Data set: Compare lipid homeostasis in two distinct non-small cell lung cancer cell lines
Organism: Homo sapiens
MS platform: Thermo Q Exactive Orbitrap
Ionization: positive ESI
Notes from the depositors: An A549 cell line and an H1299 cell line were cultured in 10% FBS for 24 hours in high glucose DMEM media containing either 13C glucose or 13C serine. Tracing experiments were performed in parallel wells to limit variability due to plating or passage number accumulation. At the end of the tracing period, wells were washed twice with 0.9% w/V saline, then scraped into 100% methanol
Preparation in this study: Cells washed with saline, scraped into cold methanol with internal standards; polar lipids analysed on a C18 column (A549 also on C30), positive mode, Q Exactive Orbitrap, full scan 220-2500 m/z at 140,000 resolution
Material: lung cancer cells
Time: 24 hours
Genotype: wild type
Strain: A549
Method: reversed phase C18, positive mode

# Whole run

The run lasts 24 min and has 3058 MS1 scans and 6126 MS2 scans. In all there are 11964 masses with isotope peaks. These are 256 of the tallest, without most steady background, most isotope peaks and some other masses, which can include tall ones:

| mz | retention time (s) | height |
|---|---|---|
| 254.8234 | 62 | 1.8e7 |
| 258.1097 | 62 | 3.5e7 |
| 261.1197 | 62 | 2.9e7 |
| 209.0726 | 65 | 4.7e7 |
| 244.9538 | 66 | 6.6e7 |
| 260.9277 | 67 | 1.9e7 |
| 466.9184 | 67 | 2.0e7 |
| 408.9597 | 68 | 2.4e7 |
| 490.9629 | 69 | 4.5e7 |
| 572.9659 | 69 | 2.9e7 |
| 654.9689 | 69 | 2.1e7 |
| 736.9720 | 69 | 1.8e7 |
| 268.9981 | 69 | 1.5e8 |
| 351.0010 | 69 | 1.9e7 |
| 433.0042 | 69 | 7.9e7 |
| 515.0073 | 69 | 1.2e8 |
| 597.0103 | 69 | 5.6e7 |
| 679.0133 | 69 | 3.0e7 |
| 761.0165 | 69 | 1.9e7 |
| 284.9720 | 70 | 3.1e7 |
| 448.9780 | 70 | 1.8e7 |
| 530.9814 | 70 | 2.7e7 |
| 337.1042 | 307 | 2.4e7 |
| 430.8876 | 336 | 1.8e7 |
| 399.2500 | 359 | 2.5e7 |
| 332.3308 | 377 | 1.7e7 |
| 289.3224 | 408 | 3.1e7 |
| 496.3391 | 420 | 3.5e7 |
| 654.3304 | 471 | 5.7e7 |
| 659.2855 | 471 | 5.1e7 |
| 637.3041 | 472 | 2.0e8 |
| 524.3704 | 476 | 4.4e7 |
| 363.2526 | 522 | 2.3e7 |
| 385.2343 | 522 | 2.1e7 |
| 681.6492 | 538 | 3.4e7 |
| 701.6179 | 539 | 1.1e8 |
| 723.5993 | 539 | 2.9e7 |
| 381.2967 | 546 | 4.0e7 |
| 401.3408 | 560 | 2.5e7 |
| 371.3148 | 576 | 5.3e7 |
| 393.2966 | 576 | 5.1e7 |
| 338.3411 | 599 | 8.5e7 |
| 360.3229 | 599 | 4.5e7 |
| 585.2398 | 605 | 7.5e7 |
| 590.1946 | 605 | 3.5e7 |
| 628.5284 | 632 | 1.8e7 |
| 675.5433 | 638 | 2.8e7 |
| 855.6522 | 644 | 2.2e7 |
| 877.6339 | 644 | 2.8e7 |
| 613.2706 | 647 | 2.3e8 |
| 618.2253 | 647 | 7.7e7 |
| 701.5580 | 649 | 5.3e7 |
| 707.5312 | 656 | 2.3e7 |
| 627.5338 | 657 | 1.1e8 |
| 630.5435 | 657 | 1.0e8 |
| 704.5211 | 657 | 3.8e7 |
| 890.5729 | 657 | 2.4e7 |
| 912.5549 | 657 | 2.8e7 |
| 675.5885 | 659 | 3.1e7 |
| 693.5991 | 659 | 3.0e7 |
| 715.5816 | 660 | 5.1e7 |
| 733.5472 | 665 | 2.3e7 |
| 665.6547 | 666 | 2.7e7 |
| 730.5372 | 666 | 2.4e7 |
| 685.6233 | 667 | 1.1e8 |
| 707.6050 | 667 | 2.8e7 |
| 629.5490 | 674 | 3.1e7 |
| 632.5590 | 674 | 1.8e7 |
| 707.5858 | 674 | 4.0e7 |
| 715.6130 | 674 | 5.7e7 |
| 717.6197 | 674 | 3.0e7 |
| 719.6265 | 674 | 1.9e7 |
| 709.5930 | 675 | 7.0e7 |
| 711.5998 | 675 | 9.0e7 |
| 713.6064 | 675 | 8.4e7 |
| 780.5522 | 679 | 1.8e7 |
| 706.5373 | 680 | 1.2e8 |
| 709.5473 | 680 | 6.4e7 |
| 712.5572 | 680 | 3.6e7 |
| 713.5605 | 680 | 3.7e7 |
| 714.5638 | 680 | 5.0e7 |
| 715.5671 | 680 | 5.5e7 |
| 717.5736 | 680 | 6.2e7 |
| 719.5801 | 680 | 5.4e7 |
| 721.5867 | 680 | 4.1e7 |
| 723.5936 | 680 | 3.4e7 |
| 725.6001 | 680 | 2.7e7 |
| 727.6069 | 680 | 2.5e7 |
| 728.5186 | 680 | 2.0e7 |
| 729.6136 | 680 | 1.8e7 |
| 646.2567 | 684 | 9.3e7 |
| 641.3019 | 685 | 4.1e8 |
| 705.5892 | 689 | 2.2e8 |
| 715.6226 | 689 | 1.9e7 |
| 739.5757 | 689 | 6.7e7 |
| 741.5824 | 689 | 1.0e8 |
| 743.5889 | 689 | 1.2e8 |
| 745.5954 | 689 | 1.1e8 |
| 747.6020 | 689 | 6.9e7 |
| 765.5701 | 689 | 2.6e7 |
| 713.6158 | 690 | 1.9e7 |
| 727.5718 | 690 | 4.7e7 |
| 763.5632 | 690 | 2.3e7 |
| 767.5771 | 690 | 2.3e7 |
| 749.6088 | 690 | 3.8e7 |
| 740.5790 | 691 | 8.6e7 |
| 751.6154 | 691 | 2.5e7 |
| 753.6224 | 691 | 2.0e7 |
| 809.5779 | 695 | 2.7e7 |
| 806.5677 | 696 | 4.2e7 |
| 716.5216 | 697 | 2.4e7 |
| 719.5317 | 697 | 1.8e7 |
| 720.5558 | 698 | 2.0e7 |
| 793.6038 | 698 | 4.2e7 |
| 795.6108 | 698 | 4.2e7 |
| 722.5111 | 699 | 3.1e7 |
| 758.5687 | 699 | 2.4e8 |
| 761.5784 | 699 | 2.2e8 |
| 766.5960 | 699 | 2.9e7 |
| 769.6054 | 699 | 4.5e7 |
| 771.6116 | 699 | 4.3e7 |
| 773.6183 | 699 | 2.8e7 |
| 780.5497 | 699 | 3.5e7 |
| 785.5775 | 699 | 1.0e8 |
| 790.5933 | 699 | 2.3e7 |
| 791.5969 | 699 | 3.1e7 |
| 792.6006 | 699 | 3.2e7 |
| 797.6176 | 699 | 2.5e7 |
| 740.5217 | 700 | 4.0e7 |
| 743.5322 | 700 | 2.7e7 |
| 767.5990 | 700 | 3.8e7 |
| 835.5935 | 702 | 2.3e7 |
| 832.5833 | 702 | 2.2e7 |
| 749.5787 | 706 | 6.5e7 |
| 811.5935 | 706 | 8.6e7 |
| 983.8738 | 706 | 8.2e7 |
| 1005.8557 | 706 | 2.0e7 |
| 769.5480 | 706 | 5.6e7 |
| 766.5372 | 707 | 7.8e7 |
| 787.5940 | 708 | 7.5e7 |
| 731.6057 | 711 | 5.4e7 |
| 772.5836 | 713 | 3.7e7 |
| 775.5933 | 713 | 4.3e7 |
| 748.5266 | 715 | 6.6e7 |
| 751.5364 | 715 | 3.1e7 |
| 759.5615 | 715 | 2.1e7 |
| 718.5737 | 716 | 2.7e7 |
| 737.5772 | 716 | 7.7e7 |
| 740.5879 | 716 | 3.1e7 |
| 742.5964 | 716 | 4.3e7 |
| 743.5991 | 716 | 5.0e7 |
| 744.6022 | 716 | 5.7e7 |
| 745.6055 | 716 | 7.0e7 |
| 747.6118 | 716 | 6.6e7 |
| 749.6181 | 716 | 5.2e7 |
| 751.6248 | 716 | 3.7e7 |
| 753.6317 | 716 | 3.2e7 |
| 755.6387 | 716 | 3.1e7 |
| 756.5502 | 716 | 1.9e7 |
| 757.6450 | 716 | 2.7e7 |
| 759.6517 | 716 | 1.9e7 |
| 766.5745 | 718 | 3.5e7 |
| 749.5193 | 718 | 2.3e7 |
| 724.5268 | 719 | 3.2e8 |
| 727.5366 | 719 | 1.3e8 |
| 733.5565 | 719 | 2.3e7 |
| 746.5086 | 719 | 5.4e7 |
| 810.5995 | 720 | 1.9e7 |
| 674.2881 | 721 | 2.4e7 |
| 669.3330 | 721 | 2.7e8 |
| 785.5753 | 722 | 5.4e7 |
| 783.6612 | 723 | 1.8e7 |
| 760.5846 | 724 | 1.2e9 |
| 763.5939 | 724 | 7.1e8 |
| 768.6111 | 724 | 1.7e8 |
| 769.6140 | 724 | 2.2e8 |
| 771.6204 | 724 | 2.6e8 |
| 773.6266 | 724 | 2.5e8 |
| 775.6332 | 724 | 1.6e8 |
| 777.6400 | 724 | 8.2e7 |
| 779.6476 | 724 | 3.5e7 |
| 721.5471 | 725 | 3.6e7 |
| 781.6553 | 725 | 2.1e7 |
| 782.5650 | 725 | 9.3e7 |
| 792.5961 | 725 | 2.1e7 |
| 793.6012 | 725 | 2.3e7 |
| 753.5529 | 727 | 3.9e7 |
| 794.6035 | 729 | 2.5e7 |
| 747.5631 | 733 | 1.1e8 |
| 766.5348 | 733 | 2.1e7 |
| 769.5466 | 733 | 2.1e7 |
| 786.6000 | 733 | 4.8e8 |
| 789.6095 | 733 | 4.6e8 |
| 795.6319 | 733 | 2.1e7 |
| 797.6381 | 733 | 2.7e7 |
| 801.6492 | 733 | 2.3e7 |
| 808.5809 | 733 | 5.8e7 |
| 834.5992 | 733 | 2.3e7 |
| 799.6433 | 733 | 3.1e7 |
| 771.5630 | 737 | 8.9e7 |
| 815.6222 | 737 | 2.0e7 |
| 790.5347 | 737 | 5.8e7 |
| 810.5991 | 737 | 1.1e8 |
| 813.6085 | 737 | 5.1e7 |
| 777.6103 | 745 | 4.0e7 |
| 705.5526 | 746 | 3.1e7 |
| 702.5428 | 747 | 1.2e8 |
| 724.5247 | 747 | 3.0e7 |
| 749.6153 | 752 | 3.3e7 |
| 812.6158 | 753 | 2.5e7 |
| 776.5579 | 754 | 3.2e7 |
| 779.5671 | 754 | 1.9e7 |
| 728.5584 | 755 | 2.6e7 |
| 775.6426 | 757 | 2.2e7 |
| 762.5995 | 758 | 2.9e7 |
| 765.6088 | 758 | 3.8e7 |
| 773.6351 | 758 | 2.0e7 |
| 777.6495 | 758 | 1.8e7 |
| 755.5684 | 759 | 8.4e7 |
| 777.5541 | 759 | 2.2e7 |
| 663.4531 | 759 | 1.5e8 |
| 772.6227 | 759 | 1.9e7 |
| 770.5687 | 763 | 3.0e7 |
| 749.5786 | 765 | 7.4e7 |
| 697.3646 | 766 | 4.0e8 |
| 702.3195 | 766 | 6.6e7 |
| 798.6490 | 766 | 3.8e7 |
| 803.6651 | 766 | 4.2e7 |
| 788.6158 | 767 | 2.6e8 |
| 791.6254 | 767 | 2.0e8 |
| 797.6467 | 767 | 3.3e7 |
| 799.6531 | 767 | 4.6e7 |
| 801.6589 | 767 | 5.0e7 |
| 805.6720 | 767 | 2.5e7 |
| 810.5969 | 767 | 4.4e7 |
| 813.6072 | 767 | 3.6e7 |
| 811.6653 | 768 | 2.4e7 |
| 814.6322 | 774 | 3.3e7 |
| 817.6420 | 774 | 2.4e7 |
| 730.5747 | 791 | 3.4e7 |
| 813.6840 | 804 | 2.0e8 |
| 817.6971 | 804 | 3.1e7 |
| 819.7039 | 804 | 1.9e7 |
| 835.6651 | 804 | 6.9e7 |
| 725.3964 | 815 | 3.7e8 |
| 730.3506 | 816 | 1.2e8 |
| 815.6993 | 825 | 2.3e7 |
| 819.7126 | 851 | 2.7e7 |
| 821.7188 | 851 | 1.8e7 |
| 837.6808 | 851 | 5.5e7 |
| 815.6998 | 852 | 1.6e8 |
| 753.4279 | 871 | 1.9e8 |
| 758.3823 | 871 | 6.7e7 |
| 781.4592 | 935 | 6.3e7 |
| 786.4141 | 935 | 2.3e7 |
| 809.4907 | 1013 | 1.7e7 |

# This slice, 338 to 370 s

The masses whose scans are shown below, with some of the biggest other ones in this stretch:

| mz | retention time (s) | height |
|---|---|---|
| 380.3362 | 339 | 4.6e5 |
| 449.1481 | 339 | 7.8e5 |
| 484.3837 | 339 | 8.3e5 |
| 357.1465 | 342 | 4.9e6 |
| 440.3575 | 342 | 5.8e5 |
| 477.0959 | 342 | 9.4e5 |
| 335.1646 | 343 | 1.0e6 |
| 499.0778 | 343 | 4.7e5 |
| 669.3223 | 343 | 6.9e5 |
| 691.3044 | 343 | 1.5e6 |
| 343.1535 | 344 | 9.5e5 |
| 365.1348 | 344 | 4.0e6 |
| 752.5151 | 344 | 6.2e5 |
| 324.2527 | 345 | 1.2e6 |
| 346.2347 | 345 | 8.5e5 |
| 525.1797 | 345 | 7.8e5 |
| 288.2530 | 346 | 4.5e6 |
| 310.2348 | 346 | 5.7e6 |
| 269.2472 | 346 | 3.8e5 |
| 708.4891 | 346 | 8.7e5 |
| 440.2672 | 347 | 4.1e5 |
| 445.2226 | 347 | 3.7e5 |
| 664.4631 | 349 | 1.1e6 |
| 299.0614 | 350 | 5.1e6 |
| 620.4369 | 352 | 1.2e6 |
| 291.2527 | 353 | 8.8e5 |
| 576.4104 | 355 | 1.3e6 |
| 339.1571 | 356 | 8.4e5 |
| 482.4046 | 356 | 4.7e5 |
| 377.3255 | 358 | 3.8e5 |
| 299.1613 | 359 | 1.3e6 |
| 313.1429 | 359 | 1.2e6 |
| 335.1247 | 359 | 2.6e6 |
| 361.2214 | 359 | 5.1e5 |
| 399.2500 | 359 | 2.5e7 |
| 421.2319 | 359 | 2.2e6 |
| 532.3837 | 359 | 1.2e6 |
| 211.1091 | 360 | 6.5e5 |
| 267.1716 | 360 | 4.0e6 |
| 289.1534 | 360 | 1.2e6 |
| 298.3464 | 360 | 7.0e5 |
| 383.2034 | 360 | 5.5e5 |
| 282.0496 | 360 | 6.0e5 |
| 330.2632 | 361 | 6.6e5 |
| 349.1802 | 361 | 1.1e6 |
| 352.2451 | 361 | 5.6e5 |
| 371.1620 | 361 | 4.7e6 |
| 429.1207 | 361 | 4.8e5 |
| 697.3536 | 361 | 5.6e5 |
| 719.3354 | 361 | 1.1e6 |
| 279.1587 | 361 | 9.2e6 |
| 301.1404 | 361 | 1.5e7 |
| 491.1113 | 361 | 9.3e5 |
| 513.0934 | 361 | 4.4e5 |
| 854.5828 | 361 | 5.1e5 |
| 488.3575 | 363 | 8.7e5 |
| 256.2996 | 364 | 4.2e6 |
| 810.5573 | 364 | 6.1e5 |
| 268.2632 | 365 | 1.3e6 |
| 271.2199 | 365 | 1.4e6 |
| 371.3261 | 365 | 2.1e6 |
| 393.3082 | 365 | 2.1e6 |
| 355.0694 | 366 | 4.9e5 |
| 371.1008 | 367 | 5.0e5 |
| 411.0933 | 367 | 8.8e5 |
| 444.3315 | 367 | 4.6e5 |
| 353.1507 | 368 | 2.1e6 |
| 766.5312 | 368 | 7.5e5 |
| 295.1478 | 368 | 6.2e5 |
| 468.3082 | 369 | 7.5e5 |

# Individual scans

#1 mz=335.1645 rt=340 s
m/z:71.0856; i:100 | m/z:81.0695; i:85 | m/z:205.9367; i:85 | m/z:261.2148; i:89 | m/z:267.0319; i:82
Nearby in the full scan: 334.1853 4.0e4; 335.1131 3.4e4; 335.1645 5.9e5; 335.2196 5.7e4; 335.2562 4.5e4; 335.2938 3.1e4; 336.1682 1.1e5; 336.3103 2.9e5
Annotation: Ion formula probably C17H28NaO3S+. A better scan would help confirm this. Much of the strong signal is not assigned to this ion.

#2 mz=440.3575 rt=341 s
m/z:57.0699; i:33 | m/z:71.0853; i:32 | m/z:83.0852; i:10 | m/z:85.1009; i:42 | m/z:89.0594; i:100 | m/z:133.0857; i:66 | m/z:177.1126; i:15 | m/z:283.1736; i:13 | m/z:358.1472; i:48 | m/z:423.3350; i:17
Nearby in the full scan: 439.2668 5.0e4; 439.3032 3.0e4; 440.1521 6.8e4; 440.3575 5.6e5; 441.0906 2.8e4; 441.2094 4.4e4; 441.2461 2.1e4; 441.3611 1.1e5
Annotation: [M+NH4]+ of C22H46O7; a weak lead is CCCCCCCCCCOCCOCCOCCOCCOCCOCCO or something close to it. Likely class: Organooxygen compounds.
Peak formulas, by exact mass:
  57.0699 C4H9+
  71.0853 C5H11+
  83.0852 C6H11+
  85.1009 C6H13+
  89.0594 C4H9O2+
  133.0857 C6H13O3+
  177.1126 C8H17O4+
  283.1736 C12H27O7+

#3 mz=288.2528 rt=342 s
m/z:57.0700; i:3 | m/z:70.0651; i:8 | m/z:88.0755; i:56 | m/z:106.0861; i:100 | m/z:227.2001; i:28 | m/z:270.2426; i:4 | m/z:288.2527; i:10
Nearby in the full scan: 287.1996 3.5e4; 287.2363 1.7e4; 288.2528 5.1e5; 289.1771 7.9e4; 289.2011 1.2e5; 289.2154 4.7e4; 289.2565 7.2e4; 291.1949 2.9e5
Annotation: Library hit: Lauryl diethanolamide; C16H33NO3; [M+H]+; CCCCCCCCCCCC(=O)N(CCO)CCO. The spectrum does not place double bonds or branches. Class: Fatty Acyls.
Peak formulas, by exact mass:
  57.0700 C4H9+
  70.0651 C4H8N+
  88.0755 C4H10NO+
  106.0861 C4H12NO2+
  227.2001 C14H27O2+ (C2H7NO lost)
  270.2426 C16H32NO2+ (H2O lost)
  288.2527 C16H34NO3+ (precursor)

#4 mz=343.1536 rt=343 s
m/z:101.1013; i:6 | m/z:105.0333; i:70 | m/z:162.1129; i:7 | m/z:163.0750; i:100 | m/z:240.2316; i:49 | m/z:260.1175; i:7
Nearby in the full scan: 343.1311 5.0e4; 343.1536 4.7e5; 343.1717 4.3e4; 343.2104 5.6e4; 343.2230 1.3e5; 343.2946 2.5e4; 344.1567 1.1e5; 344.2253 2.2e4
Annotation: [M+H]+ of C20H22O5; best candidate, uncertain: Di(propylene glycol) dibenzoate, CC(COCC(C)OC(=O)c1ccccc1)OC(=O)c1ccccc1. Likely class: Benzene and substituted derivatives.
Candidates for C20H22O5 [M+H]+, with the chance of each:
  Di(propylene glycol) dibenzoate, CC(COCC(C)OC(=O)c1ccccc1)OC(=O)c1ccccc1 58%
  2-(2-benzoyloxypropoxy)propyl benzoate, CC(COC(=O)c1ccccc1)OCC(C)OC(=O)c1ccccc1 11%
  3-(3-benzoyloxypropoxy)propyl benzoate, O=C(OCCCOCCCOC(=O)c1ccccc1)c1ccccc1 10%
  2-(1-benzoyloxypropan-2-yloxy)propyl benzoate, CC(COC(=O)c1ccccc1)OC(C)COC(=O)c1ccccc1 9%
  other 12%
Peak formulas, by exact mass:
  105.0333 C7H5O+
  163.0750 C10H11O2+

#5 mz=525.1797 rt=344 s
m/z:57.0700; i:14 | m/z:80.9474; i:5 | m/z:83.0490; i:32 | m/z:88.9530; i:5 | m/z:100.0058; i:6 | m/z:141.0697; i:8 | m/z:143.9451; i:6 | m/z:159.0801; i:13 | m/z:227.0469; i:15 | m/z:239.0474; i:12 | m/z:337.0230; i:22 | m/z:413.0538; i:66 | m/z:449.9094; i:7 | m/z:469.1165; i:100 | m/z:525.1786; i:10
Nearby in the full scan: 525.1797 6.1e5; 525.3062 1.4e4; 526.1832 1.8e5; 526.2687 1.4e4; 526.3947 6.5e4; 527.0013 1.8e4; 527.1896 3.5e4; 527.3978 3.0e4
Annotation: Likely formula C25H34O8P2 ([M+H]+, ion C25H35O8P2+).
Candidates for C25H34O8P2 [M+H]+, with the chance of each:
  CC(C)(C)c1ccc(OP2(=O)OCC3(CO2)COP(=O)(Oc2ccc(C(C)(C)C)cc2)OC3)cc1 (in silico) 9%
  CC(C)(C)c1ccccc1OP1(=O)OCC2(CO1)COP(=O)(Oc1ccccc1C(C)(C)C)OC2 (in silico) 4%
  other 87%
Peak formulas, by exact mass:
  57.0700 C4H9+
  83.0490 C5H7O+
  141.0697 C11H9+
  159.0801 C11H11O+
  227.0469 C10H12O4P+
  337.0230 C11H15O8P2+
  413.0538 C17H19O8P2+
  469.1165 C21H27O8P2+ (C4H8 lost)
  525.1786 C25H35O8P2+ (precursor)

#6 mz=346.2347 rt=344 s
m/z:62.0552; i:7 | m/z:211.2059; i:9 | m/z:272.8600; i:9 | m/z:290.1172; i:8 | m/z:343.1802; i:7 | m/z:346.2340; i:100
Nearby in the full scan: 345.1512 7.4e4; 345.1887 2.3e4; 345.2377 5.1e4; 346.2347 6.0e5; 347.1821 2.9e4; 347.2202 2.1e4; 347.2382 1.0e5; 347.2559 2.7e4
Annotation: Composition C19H33NNaO3+; not identified further. Another ion of the same compound would help confirm this.

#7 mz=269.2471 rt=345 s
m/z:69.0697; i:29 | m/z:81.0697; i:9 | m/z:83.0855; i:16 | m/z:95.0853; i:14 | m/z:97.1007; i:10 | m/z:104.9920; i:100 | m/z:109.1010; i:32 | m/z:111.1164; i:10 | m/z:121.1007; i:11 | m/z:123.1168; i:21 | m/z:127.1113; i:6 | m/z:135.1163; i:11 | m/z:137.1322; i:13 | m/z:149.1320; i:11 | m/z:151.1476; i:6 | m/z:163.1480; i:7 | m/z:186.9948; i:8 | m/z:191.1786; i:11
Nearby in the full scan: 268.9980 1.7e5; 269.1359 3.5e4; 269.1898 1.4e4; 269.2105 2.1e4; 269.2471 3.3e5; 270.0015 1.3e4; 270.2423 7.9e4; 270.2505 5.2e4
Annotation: Likely formula C17H32O2 ([M+H]+, ion C17H33O2+).
Peak formulas, by exact mass:
  69.0697 C5H9+
  81.0697 C6H9+
  83.0855 C6H11+
  95.0853 C7H11+
  97.1007 C7H13+
  109.1010 C8H13+
  111.1164 C8H15+
  121.1007 C9H13+
  123.1168 C9H15+
  127.1113 C8H15O+
  135.1163 C10H15+
  137.1322 C10H17+
  151.1476 C11H19+
  191.1786 C14H23+

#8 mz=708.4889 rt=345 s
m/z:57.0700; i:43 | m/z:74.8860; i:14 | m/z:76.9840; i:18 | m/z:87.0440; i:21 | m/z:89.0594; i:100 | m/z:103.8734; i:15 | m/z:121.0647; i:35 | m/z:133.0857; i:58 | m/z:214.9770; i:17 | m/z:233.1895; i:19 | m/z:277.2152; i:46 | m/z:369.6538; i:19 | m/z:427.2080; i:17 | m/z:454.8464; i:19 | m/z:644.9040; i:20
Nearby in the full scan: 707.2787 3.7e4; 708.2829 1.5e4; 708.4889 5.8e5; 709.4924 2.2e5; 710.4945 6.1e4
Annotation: [M+NH4]+ of C36H66O12, probably Octoxynol-11, CC(C)(C)CC(C)(C)c1ccc(OCCOCCOCCOCCOCCOCCOCCOCCOCCOCCOCCO)cc1. Likely class: Benzene and substituted derivatives.
Candidates for C36H66O12 [M+NH4]+, with the chance of each:
  Octoxynol-11, CC(C)(C)CC(C)(C)c1ccc(OCCOCCOCCOCCOCCOCCOCCOCCOCCOCCOCCO)cc1 72%
  CCCCCCCCc1ccc(OCCOCCOCCOCCOCCOCCOCCOCCOCCOCCOCCO)cc1 3%
  other 25%
Peak formulas, by exact mass:
  57.0700 C4H9+
  87.0440 C4H7O2+
  89.0594 C4H9O2+
  121.0647 C8H9O+
  133.0857 C6H13O3+
  233.1895 C16H25O+
  277.2152 C18H29O2+

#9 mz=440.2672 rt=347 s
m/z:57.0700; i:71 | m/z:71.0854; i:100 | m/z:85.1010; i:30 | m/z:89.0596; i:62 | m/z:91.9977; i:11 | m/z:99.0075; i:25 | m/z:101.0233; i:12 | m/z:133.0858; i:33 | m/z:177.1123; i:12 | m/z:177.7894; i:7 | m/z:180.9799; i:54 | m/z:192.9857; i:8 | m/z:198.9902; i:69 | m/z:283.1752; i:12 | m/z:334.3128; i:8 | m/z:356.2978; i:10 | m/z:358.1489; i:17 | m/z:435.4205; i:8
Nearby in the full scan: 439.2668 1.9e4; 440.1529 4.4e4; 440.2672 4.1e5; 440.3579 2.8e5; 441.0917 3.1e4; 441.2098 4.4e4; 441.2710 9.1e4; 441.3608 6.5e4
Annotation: Level 3: C20H38O7S | [M+NH4]+ | Docusate or isomer | C(C)C(CCCC)COC(=O)C(CC(=O)OCC(CC)CCCC)S(=O)(=O)O. Belongs to Fatty Acyls.
Peak formulas, by exact mass:
  57.0700 C4H9+
  71.0854 C5H11+
  99.0075 C4H3O3+
  101.0233 C4H5O3+
  180.9799 C4H5O6S+
  198.9902 C4H7O7S+

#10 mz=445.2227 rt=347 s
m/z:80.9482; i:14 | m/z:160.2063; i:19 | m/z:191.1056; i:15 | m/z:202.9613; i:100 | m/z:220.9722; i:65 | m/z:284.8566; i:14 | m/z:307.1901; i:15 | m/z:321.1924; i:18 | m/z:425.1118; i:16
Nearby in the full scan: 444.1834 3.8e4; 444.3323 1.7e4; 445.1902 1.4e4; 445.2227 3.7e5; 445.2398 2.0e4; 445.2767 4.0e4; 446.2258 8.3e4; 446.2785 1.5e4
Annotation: Comes out with scan 9, and the two masses fit one molecule, C20H38O7S, as [M+NH4]+ there and [M+Na]+ here. [M+Na]+ of C20H38O7S; best candidate, uncertain: Docusate, CCCCC(CC)COC(=O)CC(C(=O)OCC(CC)CCCC)S(=O)(=O)O. Likely class: Fatty Acyls.
Candidates for C20H38O7S [M+Na]+, with the chance of each:
  Docusate, CCCCC(CC)COC(=O)CC(C(=O)OCC(CC)CCCC)S(=O)(=O)O 56%
  1,4-dioctoxy-1,4-dioxobutane-2-sulfonic acid, CCCCCCCCOC(=O)CC(C(=O)OCCCCCCCC)S(=O)(=O)O 4%
  CCC(C)CCC(C)OC(=O)CC(C(=O)OC(C)CCC(C)CC)S(=O)(=O)O 4%
  4-hexadecoxy-4-oxo-3-sulfobutanoic acid, CCCCCCCCCCCCCCCCOC(=O)C(CC(=O)O)S(=O)(=O)O 3%
  other 33%
Peak formulas, by exact mass:
  191.1056 C12H15O2+
  202.9613 C4H4NaO6S+
  220.9722 C4H6NaO7S+
  307.1901 C18H27O4+

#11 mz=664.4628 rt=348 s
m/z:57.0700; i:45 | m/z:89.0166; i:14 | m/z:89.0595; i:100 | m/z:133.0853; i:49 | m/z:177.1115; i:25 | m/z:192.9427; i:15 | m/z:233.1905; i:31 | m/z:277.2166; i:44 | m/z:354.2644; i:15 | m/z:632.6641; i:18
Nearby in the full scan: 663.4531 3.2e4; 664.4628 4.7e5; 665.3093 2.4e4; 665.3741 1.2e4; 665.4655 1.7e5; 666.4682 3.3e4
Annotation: [M+NH4]+ of C34H62O11; best candidate, uncertain: Oxtoxynol-10, CC(C)(C)CC(C)(C)c1ccc(OCCOCCOCCOCCOCCOCCOCCOCCOCCOCCO)cc1. Likely class: Benzene and substituted derivatives.
Candidates for C34H62O11 [M+NH4]+, with the chance of each:
  Oxtoxynol-10, CC(C)(C)CC(C)(C)c1ccc(OCCOCCOCCOCCOCCOCCOCCOCCOCCOCCO)cc1 54%
  other 46%
Peak formulas, by exact mass:
  57.0700 C4H9+
  89.0595 C4H9O2+
  133.0853 C6H13O3+
  177.1115 C8H17O4+
  233.1905 C16H25O+
  277.2166 C18H29O2+
  354.2644 C20H36NO4+

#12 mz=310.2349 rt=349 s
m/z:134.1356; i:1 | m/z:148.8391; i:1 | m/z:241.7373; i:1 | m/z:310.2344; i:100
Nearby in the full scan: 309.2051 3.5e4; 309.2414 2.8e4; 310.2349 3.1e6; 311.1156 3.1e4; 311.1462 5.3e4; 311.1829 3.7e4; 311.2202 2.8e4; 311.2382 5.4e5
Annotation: Elutes with scan 3, and the two masses fit one molecule, C16H33NO3, as [M+H]+ there and [M+Na]+ here. So this ion is probably C16H33NNaO3+.

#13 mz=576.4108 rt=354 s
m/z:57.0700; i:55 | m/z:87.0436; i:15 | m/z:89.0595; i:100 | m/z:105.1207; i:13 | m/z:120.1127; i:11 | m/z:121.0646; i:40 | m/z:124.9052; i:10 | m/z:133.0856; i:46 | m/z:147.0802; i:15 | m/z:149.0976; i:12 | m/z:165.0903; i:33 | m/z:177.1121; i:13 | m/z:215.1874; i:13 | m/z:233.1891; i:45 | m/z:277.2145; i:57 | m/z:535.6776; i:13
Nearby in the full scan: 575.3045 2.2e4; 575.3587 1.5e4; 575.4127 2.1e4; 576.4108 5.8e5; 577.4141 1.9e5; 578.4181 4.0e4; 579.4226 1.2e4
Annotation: [M+NH4]+ of C30H54O9; best candidate, uncertain: Anapoe-X-114, CC(C)(C)CC(C)(C)c1ccc(OCCOCCOCCOCCOCCOCCOCCOCCO)cc1.
Candidates for C30H54O9 [M+NH4]+, with the chance of each:
  Anapoe-X-114, CC(C)(C)CC(C)(C)c1ccc(OCCOCCOCCOCCOCCOCCOCCOCCO)cc1 51%
  CCCCCCCCc1ccc(OCCOCCOCCOCCOCCOCCOCCOCCO)cc1 11%
  other 38%
Peak formulas, by exact mass:
  57.0700 C4H9+
  87.0436 C4H7O2+
  89.0595 C4H9O2+
  121.0646 C8H9O+
  133.0856 C6H13O3+
  147.0802 C10H11O+
  165.0903 C10H13O2+
  177.1121 C8H17O4+
  233.1891 C16H25O+

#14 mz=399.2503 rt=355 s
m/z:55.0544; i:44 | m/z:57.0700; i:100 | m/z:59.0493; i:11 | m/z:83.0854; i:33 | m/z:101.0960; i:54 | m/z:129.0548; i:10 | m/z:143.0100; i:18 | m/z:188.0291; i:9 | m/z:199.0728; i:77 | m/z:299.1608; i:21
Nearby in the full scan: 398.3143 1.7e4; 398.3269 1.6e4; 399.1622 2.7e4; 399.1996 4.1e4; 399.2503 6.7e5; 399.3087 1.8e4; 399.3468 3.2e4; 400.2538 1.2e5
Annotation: Composition C18H40O7P+; not identified further. Likely class: Organic phosphoric acids and derivatives.
Peak formulas, by exact mass:
  55.0544 C4H7+
  57.0700 C4H9+
  59.0493 C3H7O+
  83.0854 C6H11+
  101.0960 C6H13O+
  129.0548 C6H9O3+
  143.0100 C2H8O5P+
  199.0728 C6H16O5P+
  299.1608 C12H28O6P+

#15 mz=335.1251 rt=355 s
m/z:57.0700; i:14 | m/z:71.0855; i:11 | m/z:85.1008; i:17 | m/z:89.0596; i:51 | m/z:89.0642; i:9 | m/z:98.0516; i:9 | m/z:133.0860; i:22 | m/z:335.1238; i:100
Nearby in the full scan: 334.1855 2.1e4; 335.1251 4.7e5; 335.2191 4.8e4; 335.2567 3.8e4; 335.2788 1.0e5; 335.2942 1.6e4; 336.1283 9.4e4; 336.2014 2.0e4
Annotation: [M+Na]+ of C19H20O4; probably Benzyl butyl phthalate, CCCCOC(=O)c1ccccc1C(=O)OCc1ccccc1 or a near isomer. Likely class: Benzene and substituted derivatives. Another ion of the same compound would help confirm this.
Peak formulas, by exact mass:
  57.0700 C4H9+
  71.0855 C5H11+
  85.1008 C6H13+
  335.1238 C19H20NaO4+ (precursor)

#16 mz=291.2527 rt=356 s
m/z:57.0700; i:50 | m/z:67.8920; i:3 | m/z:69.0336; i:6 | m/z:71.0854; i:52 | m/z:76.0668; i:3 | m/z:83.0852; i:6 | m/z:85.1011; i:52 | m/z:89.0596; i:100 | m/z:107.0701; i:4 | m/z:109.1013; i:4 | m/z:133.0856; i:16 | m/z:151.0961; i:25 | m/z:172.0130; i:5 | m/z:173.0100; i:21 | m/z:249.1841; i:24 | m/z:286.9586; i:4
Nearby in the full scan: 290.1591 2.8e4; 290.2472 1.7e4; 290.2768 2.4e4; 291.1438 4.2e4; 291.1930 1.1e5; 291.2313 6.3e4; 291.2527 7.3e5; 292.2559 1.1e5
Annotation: [M+H]+ of C16H34O4; probably 2-[2-(2-decoxyethoxy)ethoxy]ethanol, CCCCCCCCCCOCCOCCOCCO or a near isomer. Likely class: Organooxygen compounds.
Peak formulas, by exact mass:
  57.0700 C4H9+
  69.0336 C4H5O+
  71.0854 C5H11+
  83.0852 C6H11+
  85.1011 C6H13+
  107.0701 C4H11O3+
  109.1013 C8H13+
  151.0961 C6H15O4+

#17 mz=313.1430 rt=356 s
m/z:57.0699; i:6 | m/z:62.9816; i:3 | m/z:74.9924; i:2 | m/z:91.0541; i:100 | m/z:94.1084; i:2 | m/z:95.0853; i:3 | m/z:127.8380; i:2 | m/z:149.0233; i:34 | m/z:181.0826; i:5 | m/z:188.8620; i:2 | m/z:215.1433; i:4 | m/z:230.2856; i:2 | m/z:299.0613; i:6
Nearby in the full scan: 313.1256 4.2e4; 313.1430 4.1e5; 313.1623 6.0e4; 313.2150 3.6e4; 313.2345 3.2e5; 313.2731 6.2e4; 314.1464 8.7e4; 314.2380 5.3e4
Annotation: Comes out with scan 15, and the two masses fit one molecule, C19H20O4, as [M+Na]+ there and [M+H]+ here. [M+H]+ of C19H20O4: Benzyl butyl phthalate, CCCCOC(=O)c1ccccc1C(=O)OCc1ccccc1, or an isomer much like it. Likely class: Benzene and substituted derivatives.
Peak formulas, by exact mass:
  57.0699 C4H9+
  91.0541 C7H7+
  149.0233 C8H5O3+

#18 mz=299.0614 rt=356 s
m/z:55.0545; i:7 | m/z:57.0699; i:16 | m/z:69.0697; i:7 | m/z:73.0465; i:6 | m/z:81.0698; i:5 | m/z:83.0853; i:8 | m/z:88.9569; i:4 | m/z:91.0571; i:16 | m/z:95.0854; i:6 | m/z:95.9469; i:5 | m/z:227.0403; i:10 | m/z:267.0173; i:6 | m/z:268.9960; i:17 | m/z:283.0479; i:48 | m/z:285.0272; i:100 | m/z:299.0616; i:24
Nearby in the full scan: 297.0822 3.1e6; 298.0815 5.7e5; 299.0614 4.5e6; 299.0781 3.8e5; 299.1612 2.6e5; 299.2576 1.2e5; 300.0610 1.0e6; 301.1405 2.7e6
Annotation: Low-mass fragments fit 95.0854 C7H11+, 83.0853 C6H11+, 81.0698 C6H9+, 69.0697 C5H9+, 57.0699 C4H9+, 55.0545 C4H7+. No confident formula. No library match.

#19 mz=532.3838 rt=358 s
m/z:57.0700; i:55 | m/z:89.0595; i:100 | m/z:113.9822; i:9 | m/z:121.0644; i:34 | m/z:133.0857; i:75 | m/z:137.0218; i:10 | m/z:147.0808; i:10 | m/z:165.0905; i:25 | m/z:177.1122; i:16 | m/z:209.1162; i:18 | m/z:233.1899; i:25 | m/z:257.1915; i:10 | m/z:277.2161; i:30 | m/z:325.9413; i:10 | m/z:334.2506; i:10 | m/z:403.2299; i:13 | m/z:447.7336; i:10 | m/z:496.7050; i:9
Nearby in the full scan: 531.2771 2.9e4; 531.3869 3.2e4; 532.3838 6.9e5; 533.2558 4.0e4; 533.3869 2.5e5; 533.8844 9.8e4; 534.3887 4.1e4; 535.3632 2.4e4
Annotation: [M+NH4]+ of C28H50O8, probably CC(C)(C)CC(C)(C)c1ccc(OCCOCCOCCOCCOCCOCCOCCO)cc1. Likely class: Benzene and substituted derivatives.
Candidates for C28H50O8 [M+NH4]+, with the chance of each:
  CC(C)(C)CC(C)(C)c1ccc(OCCOCCOCCOCCOCCOCCOCCO)cc1 76%
  other 24%
Peak formulas, by exact mass:
  57.0700 C4H9+
  121.0644 C8H9O+
  147.0808 C10H11O+
  165.0905 C10H13O2+
  209.1162 C12H17O3+
  233.1899 C16H25O+
  277.2161 C18H29O2+

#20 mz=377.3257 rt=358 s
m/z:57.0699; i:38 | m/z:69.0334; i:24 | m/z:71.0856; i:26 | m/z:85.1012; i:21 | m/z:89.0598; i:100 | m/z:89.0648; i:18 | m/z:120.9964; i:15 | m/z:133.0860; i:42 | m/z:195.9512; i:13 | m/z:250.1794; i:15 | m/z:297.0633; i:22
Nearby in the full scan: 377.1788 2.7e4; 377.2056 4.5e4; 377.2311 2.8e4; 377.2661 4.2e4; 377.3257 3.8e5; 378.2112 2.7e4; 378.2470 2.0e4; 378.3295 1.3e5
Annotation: [M+H]+ of C21H44O5; a weak lead is 2-[2-[2-(2-tridecoxyethoxy)ethoxy]ethoxy]ethanol, CCCCCCCCCCCCCOCCOCCOCCOCCO or something close to it. Likely class: Organooxygen compounds.
Candidates for C21H44O5 [M+H]+, with the chance of each:
  2-[2-[2-(2-tridecoxyethoxy)ethoxy]ethoxy]ethanol, CCCCCCCCCCCCCOCCOCCOCCOCCO 33%
  other 67%
Peak formulas, by exact mass:
  57.0699 C4H9+
  69.0334 C4H5O+
  71.0856 C5H11+
  85.1012 C6H13+

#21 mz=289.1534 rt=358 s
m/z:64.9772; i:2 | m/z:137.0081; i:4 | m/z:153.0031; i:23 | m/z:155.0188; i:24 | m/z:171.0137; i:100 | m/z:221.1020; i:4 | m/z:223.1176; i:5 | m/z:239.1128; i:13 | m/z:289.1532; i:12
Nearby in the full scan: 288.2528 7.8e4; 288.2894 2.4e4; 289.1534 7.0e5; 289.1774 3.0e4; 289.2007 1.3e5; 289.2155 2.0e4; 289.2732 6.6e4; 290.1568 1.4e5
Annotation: Composition C12H27NaO4P+; not identified further. Another ion of the same compound would help confirm this. Much of the strong signal is not assigned to this ion.

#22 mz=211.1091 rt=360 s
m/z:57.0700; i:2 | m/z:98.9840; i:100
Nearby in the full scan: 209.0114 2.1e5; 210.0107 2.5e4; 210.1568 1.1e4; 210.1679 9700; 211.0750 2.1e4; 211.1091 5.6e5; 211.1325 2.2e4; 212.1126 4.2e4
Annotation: [M+H]+ of C8H19O4P; best candidate, uncertain: Di-n-butyl phosphate, CCCCOP(=O)(O)OCCCC. Likely class: Organic phosphoric acids and derivatives.
Candidates for C8H19O4P [M+H]+, with the chance of each:
  Di-n-butyl phosphate, CCCCOP(=O)(O)OCCCC 62%
  bis(2-methylpropyl) hydrogen phosphate, CC(C)COP(=O)(O)OCC(C)C 5%
  other 33%
Peak formulas, by exact mass:
  98.9840 H4O4P+

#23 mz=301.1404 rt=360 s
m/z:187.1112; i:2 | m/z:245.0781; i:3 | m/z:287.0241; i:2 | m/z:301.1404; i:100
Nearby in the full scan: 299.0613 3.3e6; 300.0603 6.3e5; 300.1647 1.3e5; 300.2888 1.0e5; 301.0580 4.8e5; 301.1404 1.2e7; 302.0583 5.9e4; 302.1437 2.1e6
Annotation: [M+Na]+ of C16H22O4; a weak lead is Dibutyl phthalate, CCCCOC(=O)c1ccccc1C(=O)OCCCC or something close to it.
Peak formulas, by exact mass:
  187.1112 C13H15O+
  245.0781 C12H14NaO4+ (C4H8 lost)
  301.1404 C16H22NaO4+ (precursor)

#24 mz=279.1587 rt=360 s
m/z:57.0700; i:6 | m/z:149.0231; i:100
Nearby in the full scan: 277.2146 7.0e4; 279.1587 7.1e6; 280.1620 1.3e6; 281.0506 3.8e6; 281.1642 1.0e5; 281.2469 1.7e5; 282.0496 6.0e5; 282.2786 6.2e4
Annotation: Elutes with scan 23, and the two masses fit one molecule, C16H22O4, as [M+Na]+ there and [M+H]+ here. [M+H]+ of C16H22O4; a weak lead is Dibutyl phthalate, CCCCOC(=O)c1ccccc1C(=O)OCCCC or something close to it. Likely class: Benzene and substituted derivatives.
Candidates for C16H22O4 [M+H]+, with the chance of each:
  Dibutyl phthalate, CCCCOC(=O)c1ccccc1C(=O)OCCCC 41%
  Diisobutyl phthalate, CC(C)COC(=O)c1ccccc1C(=O)OCC(C)C 11%
  Octyl hydrogen phthalate, CCCCCCCCOC(=O)c1ccccc1C(=O)O 8%
  other 40%
Peak formulas, by exact mass:
  57.0700 C4H9+
  149.0231 C8H5O3+

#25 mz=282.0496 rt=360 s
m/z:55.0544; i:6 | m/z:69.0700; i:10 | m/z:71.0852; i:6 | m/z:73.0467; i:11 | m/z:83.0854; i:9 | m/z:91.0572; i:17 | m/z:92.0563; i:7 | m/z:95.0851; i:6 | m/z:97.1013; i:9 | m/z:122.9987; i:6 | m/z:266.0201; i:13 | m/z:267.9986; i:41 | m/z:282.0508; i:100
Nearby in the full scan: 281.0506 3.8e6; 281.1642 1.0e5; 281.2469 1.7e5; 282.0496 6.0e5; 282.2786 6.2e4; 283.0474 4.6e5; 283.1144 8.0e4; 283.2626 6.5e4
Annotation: Low-mass fragments fit 71.0852 C5H11+, 69.0700 C5H9+, 55.0544 C4H7+. No confident formula. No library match.

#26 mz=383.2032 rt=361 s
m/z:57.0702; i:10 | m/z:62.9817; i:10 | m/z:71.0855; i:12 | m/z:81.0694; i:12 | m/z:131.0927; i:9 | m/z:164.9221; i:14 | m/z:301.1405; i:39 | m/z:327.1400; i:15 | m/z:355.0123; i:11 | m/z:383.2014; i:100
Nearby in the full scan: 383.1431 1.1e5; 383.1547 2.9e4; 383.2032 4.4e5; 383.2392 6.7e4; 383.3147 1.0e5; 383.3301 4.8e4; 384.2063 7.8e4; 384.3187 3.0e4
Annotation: [M+Na]+ of C18H32O7; best candidate, uncertain: Tributyl citrate, CCCCOC(=O)CC(O)(CC(=O)OCCCC)C(=O)OCCCC.
Candidates for C18H32O7 [M+Na]+, with the chance of each:
  Tributyl citrate, CCCCOC(=O)CC(O)(CC(=O)OCCCC)C(=O)OCCCC 56%
  other 44%
Peak formulas, by exact mass:
  57.0702 C4H9+
  71.0855 C5H11+
  81.0694 C6H9+
  327.1400 C14H24NaO7+ (C4H8 lost)
  383.2014 C18H32NaO7+ (precursor)

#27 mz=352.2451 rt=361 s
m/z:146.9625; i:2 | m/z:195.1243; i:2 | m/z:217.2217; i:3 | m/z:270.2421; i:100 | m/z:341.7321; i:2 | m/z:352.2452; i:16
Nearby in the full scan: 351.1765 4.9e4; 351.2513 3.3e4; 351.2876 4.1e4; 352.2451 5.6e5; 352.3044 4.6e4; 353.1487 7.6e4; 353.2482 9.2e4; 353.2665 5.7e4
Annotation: Formula candidates: C18H35NNaO4+ 0.17. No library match.

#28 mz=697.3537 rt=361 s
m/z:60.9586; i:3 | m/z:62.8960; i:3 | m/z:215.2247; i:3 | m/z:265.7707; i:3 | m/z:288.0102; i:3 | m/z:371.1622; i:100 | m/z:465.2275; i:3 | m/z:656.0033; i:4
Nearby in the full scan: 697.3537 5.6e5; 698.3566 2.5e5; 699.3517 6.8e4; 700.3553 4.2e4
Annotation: Formula candidates: C34H53N2O13+ 0.20. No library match.

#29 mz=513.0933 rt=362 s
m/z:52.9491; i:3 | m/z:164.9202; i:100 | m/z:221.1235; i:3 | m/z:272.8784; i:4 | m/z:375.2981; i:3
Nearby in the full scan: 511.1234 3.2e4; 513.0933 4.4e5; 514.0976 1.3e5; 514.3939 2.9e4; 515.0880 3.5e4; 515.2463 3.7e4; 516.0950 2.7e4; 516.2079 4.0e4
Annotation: Likely inorganic or metal-containing ion.

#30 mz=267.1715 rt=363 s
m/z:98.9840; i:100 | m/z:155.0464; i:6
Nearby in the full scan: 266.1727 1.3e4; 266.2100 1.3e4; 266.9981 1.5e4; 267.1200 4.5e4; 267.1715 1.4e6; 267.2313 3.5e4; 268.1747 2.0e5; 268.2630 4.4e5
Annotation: [M+H]+ of C12H27O4P, probably Tributyl phosphate, CCCCOP(=O)(OCCCC)OCCCC. Likely class: Organic phosphoric acids and derivatives.
Candidates for C12H27O4P [M+H]+, with the chance of each:
  Tributyl phosphate, CCCCOP(=O)(OCCCC)OCCCC 75%
  Triisobutyl phosphate, CC(C)COP(=O)(OCC(C)C)OCC(C)C 6%
  other 19%
Peak formulas, by exact mass:
  98.9840 H4O4P+
  155.0464 C4H12O4P+

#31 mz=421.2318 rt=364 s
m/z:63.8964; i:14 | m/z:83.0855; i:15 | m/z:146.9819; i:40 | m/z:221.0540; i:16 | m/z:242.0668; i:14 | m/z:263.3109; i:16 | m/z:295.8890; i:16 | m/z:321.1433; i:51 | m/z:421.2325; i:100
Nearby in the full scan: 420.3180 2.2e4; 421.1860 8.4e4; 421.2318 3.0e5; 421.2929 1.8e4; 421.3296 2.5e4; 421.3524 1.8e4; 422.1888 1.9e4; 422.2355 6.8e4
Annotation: Likely formula C18H39O7P ([M+Na]+, ion C18H39NaO7P+). Likely class: Organic phosphoric acids and derivatives.
Candidates for C18H39O7P [M+Na]+, with the chance of each:
  Tri(butoxyethyl)phosphate, CCCCOCCOP(=O)(OCCOCCCC)OCCOCCCC 16%
  other 84%
Peak formulas, by exact mass:
  83.0855 C6H11+
  146.9819 C2H5NaO4P+
  221.0540 C6H15NaO5P+
  321.1433 C12H27NaO6P+
  421.2325 C18H39NaO7P+ (precursor)

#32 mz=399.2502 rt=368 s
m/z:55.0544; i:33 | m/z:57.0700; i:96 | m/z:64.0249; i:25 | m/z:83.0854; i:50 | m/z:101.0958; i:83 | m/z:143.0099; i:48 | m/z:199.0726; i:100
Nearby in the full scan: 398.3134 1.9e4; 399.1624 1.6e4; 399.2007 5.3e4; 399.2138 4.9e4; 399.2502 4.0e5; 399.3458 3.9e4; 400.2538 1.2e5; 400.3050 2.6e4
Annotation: Comes out with scan 31, and together they fit one molecule, C18H39O7P, as [M+Na]+ there and [M+H]+ here. Level 2: Tri(butoxyethyl)phosphate | C18H39O7P | [M+H]+ | CCCCOCCOP(=O)(OCCOCCCC)OCCOCCCC. Belongs to Organic acids and derivatives / Organic phosphoric acids and derivatives.
Peak formulas, by exact mass:
  55.0544 C4H7+
  57.0700 C4H9+
  83.0854 C6H11+
  101.0958 C6H13O+
  143.0099 C2H8O5P+
  199.0726 C6H16O5P+

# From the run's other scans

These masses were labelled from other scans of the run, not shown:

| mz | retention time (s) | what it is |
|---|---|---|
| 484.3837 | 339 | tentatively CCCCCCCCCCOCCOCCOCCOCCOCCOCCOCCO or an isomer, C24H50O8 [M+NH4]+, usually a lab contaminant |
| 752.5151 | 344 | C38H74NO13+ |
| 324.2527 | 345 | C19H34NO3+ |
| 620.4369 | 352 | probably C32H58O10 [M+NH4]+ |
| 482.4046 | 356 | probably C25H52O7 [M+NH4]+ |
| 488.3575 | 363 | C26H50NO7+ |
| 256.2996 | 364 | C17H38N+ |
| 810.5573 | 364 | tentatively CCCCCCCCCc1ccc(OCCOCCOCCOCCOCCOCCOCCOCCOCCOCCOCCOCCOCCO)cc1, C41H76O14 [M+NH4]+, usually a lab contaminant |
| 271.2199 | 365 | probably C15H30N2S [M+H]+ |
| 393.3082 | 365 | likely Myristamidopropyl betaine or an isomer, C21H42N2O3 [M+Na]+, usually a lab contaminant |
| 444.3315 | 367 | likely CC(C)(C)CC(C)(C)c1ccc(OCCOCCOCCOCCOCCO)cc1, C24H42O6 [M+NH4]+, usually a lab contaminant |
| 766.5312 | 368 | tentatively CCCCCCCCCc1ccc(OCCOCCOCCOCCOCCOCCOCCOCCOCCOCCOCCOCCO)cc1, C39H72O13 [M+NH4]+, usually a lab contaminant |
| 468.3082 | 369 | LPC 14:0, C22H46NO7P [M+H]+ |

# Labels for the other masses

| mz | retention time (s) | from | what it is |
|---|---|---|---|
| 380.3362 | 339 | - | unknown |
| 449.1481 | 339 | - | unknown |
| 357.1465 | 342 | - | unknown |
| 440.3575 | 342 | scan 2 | tentatively CCCCCCCCCCOCCOCCOCCOCCOCCOCCO or an isomer, C22H46O7 [M+NH4]+, usually a lab contaminant |
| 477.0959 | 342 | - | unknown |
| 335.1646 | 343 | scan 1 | tentatively C17H28NaO3S+ (the spectrum may be mixed) |
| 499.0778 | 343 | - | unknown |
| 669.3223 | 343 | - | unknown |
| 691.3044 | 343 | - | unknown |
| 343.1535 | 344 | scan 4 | tentatively Di(propylene glycol) dibenzoate, C20H22O5 [M+H]+, usually a lab contaminant |
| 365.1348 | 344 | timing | probably [M+Na]+ of the molecule that gives 343.1535 (tentatively Di(propylene glycol) dibenzoate), usually a lab contaminant |
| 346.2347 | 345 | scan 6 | probably C19H33NNaO3+ |
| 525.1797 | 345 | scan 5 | probably C25H34O8P2 [M+H]+ |
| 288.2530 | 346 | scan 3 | putatively Lauryl diethanolamide or an isomer, C16H33NO3 [M+H]+, usually a lab contaminant |
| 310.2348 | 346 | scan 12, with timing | probably [M+Na]+ of the molecule that gives 288.2530 (putatively Lauryl diethanolamide or an isomer), usually a lab contaminant |
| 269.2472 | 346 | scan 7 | probably C17H32O2 [M+H]+ |
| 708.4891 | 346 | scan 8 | likely Octoxynol-11, C36H66O12 [M+NH4]+, usually a lab contaminant |
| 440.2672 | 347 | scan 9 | tentatively Docusate or an isomer, C20H38O7S [M+NH4]+, usually a lab contaminant |
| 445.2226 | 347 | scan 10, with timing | probably [M+Na]+ of the molecule that gives 440.2672 (tentatively Docusate or an isomer), usually a lab contaminant |
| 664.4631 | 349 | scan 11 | tentatively Oxtoxynol-10, C34H62O11 [M+NH4]+, usually a lab contaminant |
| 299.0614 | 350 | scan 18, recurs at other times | unknown (perhaps background, or a peak's tail) |
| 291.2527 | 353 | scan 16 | likely 2-[2-(2-decoxyethoxy)ethoxy]ethanol or an isomer, C16H34O4 [M+H]+, usually a lab contaminant |
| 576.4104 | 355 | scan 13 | tentatively Anapoe-X-114, C30H54O9 [M+NH4]+, usually a lab contaminant |
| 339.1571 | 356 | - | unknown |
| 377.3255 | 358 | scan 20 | tentatively 2-[2-[2-(2-tridecoxyethoxy)ethoxy]ethoxy]ethanol or an isomer, C21H44O5 [M+H]+, usually a lab contaminant |
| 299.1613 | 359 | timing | probably an in-source fragment of the molecule that gives 399.2500 (putatively Tri(butoxyethyl)phosphate), usually a lab contaminant |
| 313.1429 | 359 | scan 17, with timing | probably [M+H]+ of the molecule that gives 335.1247 (likely Benzyl butyl phthalate or an isomer), usually a lab contaminant |
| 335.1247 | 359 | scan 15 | likely Benzyl butyl phthalate or an isomer, C19H20O4 [M+Na]+, usually a lab contaminant |
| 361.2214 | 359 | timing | probably [M+H]+ of the molecule that gives 383.2034 (tentatively Tributyl citrate), usually a lab contaminant |
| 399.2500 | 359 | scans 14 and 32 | putatively Tri(butoxyethyl)phosphate, C18H39O7P [M+H]+, usually a lab contaminant |
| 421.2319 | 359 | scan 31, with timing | probably [M+Na]+ of the molecule that gives 399.2500 (putatively Tri(butoxyethyl)phosphate), usually a lab contaminant |
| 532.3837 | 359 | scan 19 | likely CC(C)(C)CC(C)(C)c1ccc(OCCOCCOCCOCCOCCOCCOCCO)cc1, C28H50O8 [M+NH4]+, usually a lab contaminant |
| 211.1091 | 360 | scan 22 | tentatively Di-n-butyl phosphate, C8H19O4P [M+H]+, usually a lab contaminant |
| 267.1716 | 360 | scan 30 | likely Tributyl phosphate, C12H27O4P [M+H]+, usually a lab contaminant |
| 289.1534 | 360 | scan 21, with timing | probably [M+Na]+ of the molecule that gives 267.1716 (likely Tributyl phosphate), usually a lab contaminant |
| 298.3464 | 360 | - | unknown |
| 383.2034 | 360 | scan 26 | tentatively Tributyl citrate, C18H32O7 [M+Na]+, usually a lab contaminant |
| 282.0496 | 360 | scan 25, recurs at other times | unknown (perhaps background, or a peak's tail) |
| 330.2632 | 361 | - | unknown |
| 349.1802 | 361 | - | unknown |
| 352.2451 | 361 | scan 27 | unknown |
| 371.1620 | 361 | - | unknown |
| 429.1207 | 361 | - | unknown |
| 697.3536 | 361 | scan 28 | unknown |
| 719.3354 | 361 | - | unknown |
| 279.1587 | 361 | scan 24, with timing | probably [M+H]+ of the molecule that gives 301.1404 (tentatively Dibutyl phthalate or an isomer), usually a lab contaminant |
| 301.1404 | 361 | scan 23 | tentatively Dibutyl phthalate or an isomer, C16H22O4 [M+Na]+, usually a lab contaminant |
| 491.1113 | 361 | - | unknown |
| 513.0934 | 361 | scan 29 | probably an inorganic or metal-containing ion |
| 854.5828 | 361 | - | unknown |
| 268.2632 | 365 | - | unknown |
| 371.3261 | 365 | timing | probably [M+H]+ of the molecule that gives 393.3082 (likely Myristamidopropyl betaine or an isomer), usually a lab contaminant |
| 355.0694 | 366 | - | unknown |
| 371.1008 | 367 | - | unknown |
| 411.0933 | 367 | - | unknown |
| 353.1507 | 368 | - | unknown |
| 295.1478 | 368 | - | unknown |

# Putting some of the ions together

- At 344 s, 2 masses probably come from one molecule, tentatively Di(propylene glycol) dibenzoate (C20H22O5), usually a lab contaminant: 343.1535 [M+H]+ and 365.1348 [M+Na]+.
- At 346 s, 2 masses probably come from one molecule, putatively Lauryl diethanolamide or an isomer (C16H33NO3), usually a lab contaminant: 288.2530 [M+H]+ and 310.2348 [M+Na]+.
- At 347 s, 2 masses probably come from one molecule, tentatively Docusate or an isomer (C20H38O7S), usually a lab contaminant: 440.2672 [M+NH4]+ and 445.2226 [M+Na]+.
- At 359 s, 3 masses probably come from one molecule, putatively Tri(butoxyethyl)phosphate (C18H39O7P), usually a lab contaminant: 399.2500 [M+H]+, 421.2319 [M+Na]+ and 299.1613 fragment.
- At 359 s, 2 masses probably come from one molecule, likely Benzyl butyl phthalate or an isomer (C19H20O4), usually a lab contaminant: 335.1247 [M+Na]+ and 313.1429 [M+H]+.
- At 360 s, 2 masses probably come from one molecule, likely Tributyl phosphate (C12H27O4P), usually a lab contaminant: 267.1716 [M+H]+ and 289.1534 [M+Na]+.
- At 360 s, 2 masses probably come from one molecule, tentatively Tributyl citrate (C18H32O7), usually a lab contaminant: 383.2034 [M+Na]+ and 361.2214 [M+H]+.
- At 361 s, 2 masses probably come from one molecule, tentatively Dibutyl phthalate or an isomer (C16H22O4), usually a lab contaminant: 301.1404 [M+Na]+ and 279.1587 [M+H]+.
- At 365 s, 2 masses probably come from one molecule, likely Myristamidopropyl betaine or an isomer (C21H42N2O3), usually a lab contaminant: 393.3082 [M+Na]+ and 371.3261 [M+H]+.